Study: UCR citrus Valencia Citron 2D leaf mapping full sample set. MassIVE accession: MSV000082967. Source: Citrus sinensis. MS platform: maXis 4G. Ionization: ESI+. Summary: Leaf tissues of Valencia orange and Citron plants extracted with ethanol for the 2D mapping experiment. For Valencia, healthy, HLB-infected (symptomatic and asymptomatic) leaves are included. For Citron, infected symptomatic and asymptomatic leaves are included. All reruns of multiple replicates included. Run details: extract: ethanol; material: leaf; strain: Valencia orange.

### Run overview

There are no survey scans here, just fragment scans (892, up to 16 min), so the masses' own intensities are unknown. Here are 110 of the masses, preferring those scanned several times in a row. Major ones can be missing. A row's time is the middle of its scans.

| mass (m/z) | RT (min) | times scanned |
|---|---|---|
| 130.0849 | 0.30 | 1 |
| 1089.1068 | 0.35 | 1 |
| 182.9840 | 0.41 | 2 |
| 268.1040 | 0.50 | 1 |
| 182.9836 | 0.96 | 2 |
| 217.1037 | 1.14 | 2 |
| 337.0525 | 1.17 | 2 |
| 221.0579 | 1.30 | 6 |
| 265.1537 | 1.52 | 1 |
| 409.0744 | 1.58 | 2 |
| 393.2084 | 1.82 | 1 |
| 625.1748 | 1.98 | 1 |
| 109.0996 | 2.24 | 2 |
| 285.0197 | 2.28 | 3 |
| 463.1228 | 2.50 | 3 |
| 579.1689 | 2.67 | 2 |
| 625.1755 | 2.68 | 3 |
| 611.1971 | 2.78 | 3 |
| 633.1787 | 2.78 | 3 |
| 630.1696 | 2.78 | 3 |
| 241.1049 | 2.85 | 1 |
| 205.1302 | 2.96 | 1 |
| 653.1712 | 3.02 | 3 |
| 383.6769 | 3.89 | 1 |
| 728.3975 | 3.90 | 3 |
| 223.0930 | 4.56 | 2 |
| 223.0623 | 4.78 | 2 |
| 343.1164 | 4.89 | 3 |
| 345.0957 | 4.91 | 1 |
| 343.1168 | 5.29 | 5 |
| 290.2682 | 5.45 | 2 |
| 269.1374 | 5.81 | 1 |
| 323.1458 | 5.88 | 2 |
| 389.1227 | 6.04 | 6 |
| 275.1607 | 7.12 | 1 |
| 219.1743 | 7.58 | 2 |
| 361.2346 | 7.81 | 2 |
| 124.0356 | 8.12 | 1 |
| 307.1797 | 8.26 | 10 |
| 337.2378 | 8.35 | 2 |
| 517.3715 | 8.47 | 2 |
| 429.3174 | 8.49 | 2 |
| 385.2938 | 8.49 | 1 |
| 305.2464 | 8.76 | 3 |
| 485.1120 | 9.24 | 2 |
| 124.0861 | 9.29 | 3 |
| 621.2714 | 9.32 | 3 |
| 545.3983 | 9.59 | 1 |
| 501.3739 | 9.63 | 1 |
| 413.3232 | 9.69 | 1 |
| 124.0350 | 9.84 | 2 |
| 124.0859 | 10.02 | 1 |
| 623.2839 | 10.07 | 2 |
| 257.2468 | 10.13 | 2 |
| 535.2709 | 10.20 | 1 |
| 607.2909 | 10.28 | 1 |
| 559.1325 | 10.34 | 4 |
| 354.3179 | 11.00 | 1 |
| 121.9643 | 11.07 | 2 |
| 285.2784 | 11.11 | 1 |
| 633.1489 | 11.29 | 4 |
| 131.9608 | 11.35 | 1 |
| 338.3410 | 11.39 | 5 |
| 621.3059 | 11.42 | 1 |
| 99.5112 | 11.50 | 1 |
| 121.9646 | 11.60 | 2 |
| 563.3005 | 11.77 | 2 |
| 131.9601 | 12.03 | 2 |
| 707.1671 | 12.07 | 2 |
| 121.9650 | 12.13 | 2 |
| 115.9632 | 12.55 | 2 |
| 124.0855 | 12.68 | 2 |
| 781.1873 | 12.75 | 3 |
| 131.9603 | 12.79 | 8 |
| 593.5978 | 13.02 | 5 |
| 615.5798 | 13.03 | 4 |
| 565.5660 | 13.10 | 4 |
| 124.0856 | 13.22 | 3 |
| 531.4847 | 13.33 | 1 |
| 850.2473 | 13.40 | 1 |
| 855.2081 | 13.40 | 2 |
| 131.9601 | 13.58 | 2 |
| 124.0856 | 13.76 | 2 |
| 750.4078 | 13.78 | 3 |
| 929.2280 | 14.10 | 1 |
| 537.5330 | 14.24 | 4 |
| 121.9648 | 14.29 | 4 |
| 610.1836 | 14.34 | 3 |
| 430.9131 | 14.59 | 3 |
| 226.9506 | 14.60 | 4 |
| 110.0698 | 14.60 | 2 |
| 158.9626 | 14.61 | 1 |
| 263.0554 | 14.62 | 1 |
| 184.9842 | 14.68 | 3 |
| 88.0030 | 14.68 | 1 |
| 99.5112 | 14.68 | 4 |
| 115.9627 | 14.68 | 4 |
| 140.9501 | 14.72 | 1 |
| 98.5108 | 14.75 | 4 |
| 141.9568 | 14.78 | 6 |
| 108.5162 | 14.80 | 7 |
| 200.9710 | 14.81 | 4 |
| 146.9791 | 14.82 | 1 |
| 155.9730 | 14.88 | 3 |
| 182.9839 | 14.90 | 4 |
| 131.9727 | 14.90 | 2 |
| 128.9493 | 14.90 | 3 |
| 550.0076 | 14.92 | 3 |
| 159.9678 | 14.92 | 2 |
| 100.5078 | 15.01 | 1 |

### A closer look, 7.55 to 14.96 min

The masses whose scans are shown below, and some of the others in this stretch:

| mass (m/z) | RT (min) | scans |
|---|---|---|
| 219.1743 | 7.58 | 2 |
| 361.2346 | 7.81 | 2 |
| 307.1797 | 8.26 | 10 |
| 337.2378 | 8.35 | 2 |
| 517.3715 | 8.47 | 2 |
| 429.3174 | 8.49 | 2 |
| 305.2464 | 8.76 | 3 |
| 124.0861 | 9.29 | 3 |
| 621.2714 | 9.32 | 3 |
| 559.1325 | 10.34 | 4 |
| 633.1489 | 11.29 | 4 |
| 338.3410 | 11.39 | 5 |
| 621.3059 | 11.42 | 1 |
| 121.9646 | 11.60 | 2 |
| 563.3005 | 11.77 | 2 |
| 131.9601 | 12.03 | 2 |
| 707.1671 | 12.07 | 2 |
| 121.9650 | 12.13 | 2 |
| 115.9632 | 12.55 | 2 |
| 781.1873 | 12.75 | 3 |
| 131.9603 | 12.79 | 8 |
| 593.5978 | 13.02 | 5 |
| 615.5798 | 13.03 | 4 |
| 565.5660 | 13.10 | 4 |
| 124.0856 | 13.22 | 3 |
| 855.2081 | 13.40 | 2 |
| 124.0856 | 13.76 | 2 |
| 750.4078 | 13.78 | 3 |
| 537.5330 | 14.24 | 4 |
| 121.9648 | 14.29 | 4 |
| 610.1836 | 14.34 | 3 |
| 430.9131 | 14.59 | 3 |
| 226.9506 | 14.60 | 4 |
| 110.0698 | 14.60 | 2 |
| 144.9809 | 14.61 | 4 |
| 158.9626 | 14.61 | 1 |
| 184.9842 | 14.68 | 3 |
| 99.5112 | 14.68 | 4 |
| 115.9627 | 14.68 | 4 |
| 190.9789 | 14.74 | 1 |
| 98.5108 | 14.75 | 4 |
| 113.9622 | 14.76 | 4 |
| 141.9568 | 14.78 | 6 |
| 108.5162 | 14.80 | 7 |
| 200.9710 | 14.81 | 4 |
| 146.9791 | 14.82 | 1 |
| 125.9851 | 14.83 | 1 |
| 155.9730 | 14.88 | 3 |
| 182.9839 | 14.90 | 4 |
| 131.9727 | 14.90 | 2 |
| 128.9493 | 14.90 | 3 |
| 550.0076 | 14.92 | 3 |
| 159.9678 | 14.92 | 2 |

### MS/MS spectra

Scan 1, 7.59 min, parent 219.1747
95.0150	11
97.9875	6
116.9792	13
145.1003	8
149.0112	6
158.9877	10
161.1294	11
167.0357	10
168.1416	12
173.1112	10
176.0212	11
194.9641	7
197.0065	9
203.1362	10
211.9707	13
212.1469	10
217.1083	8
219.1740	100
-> Ion formula probably C15H23O+. This scan alone may not settle the call.

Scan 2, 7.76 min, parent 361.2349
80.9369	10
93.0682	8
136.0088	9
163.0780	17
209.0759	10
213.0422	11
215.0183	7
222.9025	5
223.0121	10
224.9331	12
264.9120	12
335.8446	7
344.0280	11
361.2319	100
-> Ion formula probably C20H34NaO4+. This scan alone may not settle the call.

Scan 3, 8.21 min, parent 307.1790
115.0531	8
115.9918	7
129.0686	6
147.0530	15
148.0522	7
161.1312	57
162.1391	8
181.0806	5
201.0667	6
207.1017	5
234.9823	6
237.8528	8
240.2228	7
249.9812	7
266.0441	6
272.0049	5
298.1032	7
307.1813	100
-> Ion formula probably C20H23N2O+. Likely class: Diazanaphthalenes.
Peak assignments: 115.0531 C9H7+ | 129.0686 C10H9+ | 161.1312 C12H17+ | 307.1813 C20H23N2O+ (precursor)

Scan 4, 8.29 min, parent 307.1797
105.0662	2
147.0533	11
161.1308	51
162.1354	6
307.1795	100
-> Composition C20H23N2O+; not identified further. This scan alone may not settle the call.
Peak assignments: 161.1308 C12H17+ | 307.1795 C20H23N2O+ (precursor)

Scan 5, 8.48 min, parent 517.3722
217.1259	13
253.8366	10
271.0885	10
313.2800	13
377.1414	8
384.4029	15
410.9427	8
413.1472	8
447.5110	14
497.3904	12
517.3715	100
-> Composition C26H54NaO8+; not identified further. This ion alone may not settle the call.

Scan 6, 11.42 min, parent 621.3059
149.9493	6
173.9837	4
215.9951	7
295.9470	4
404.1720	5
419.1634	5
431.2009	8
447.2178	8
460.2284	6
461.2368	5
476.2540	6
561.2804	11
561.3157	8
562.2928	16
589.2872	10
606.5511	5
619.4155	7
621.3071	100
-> Ion formula probably C37H41N4O5+.
Peak assignments: 419.1634 C29H23O3+ | 431.2009 C31H27O2+ | 460.2284 C32H30NO2+ | 561.2804 C35H37N4O3+ (loss of C2H4O2) | 621.3071 C37H41N4O5+ (precursor)

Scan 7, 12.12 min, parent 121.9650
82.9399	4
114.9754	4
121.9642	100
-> Reads as inorganic or metal-containing ion. This scan alone may not settle the call.

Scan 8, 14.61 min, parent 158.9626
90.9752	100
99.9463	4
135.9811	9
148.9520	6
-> Reads as salt cluster ion. This scan alone may not settle the call.

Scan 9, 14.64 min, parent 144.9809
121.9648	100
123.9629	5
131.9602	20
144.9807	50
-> Reads as inorganic or metal-containing ion.

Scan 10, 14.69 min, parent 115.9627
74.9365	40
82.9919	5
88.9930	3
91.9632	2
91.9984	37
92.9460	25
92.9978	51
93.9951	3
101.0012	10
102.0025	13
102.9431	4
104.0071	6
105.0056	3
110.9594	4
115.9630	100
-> Reads as inorganic or metal-containing ion. This scan alone may not settle the call.

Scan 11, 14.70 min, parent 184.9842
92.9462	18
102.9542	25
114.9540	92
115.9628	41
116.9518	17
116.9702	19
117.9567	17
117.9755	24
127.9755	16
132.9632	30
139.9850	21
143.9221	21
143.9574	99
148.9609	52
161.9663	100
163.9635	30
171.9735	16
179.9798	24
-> Reads as inorganic or metal-containing ion.

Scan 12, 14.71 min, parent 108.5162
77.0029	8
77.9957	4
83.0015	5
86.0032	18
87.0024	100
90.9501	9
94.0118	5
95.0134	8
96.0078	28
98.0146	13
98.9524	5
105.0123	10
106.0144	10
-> Unassigned.

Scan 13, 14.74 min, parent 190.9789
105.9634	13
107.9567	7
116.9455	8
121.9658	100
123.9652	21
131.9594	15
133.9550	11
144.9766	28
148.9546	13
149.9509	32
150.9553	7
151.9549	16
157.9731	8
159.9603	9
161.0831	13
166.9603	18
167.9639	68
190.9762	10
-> Reads as inorganic or metal-containing ion.

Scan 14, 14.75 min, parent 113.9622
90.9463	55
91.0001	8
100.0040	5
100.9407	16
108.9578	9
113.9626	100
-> Likely iron adduct ion: FeC2H4NO+. This scan alone may not settle the call.

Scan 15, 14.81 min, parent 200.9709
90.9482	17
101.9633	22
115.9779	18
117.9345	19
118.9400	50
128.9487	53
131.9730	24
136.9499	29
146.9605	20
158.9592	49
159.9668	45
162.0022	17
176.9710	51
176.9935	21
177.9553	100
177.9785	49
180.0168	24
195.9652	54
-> Ion formula probably C9H3ClNaO2+. This scan alone may not settle the call. Much of the strong signal is not assigned to this ion.

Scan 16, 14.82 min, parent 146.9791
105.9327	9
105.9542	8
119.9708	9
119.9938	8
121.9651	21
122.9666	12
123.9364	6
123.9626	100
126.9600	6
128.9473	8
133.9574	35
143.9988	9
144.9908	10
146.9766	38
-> Reads as inorganic or metal-containing ion.

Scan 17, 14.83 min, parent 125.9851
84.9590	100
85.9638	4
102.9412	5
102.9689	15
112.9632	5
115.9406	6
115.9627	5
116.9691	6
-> Likely calcium adduct ion: CaC3H4NO2+.

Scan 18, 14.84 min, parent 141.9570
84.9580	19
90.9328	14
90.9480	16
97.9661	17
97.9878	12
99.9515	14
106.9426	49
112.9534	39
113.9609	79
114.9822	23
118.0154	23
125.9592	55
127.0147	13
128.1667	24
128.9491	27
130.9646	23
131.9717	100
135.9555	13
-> Reads as inorganic or metal-containing ion. This scan alone may not settle the call.

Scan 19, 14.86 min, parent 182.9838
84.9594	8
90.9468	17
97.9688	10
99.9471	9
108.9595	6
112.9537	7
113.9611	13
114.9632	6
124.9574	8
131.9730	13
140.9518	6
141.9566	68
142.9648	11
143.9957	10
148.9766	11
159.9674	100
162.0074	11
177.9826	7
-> Reads as inorganic or metal-containing ion.

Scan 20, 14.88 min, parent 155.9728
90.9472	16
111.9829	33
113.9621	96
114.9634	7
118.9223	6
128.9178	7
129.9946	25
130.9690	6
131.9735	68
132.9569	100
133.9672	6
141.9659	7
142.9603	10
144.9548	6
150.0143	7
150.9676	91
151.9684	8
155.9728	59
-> Reads as inorganic or metal-containing ion.

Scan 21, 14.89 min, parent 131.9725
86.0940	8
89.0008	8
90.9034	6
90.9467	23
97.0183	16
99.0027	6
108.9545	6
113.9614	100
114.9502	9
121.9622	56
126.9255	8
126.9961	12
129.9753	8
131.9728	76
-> Likely iron adduct ion: FeC2H6NO2+. This scan alone may not settle the call.

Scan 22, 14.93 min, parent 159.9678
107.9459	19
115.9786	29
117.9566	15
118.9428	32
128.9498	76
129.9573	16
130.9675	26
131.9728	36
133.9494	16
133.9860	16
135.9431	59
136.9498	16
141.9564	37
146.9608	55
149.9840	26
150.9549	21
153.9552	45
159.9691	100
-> Reads as inorganic or metal-containing ion. This scan alone may not settle the call.

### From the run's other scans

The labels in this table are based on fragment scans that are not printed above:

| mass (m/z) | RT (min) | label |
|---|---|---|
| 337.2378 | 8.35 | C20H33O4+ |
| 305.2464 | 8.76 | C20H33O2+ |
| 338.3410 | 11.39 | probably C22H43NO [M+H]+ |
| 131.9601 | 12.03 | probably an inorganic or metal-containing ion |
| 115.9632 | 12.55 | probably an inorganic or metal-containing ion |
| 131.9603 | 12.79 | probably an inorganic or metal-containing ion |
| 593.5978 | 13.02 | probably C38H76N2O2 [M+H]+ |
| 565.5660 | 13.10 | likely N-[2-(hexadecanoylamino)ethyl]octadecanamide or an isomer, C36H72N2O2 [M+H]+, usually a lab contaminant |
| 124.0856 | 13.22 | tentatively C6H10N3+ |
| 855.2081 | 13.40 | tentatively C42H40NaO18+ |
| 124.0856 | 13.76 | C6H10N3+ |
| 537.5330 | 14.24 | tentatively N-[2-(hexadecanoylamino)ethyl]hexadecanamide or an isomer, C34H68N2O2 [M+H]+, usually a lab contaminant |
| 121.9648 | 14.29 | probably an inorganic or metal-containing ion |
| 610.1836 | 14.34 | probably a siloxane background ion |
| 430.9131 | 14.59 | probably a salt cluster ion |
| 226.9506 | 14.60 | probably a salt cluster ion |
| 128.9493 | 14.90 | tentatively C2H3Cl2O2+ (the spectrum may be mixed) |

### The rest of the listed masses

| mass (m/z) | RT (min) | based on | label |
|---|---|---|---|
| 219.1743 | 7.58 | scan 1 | tentatively C15H23O+ |
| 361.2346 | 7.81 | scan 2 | tentatively C20H34NaO4+ |
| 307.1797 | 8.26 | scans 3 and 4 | tentatively C20H23N2O+ |
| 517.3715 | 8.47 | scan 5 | probably C26H54NaO8+ |
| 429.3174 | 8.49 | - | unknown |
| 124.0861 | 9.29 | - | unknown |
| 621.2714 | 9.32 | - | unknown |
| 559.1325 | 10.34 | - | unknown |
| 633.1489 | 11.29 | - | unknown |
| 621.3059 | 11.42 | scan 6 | tentatively C37H41N4O5+ |
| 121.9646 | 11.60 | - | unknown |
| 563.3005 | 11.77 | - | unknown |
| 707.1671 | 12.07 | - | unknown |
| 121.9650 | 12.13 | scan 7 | probably an inorganic or metal-containing ion |
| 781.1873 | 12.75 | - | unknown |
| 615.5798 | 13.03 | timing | probably [M+Na]+ of the molecule that gives 593.5978 (C38H76N2O2) |
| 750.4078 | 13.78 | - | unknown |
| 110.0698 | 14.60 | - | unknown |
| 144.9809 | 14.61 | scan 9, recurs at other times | probably an inorganic or metal-containing ion (perhaps background, or a peak's tail) |
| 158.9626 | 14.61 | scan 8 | probably a salt cluster ion |
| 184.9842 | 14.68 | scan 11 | probably an inorganic or metal-containing ion |
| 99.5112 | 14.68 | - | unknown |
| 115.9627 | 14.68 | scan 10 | probably an inorganic or metal-containing ion |
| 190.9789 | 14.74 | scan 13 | probably an inorganic or metal-containing ion |
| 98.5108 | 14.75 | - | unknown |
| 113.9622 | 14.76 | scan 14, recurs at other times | probably an iron adduct ion (perhaps background, or a peak's tail) |
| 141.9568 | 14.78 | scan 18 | probably an inorganic or metal-containing ion |
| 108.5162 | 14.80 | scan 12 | unknown |
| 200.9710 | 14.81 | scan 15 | tentatively C9H3ClNaO2+ (the spectrum may be mixed) |
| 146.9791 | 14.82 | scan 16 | probably an inorganic or metal-containing ion |
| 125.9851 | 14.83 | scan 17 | probably a calcium adduct ion |
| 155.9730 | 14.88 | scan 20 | probably an inorganic or metal-containing ion |
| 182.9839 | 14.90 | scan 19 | probably an inorganic or metal-containing ion |
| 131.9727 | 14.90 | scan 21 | probably an iron adduct ion |
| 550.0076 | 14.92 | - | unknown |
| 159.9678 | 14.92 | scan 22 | probably an inorganic or metal-containing ion |

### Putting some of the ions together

- At 13.02 min, 2 masses probably come from one molecule, C38H76N2O2: 593.5978 [M+H]+ and 615.5798 [M+Na]+.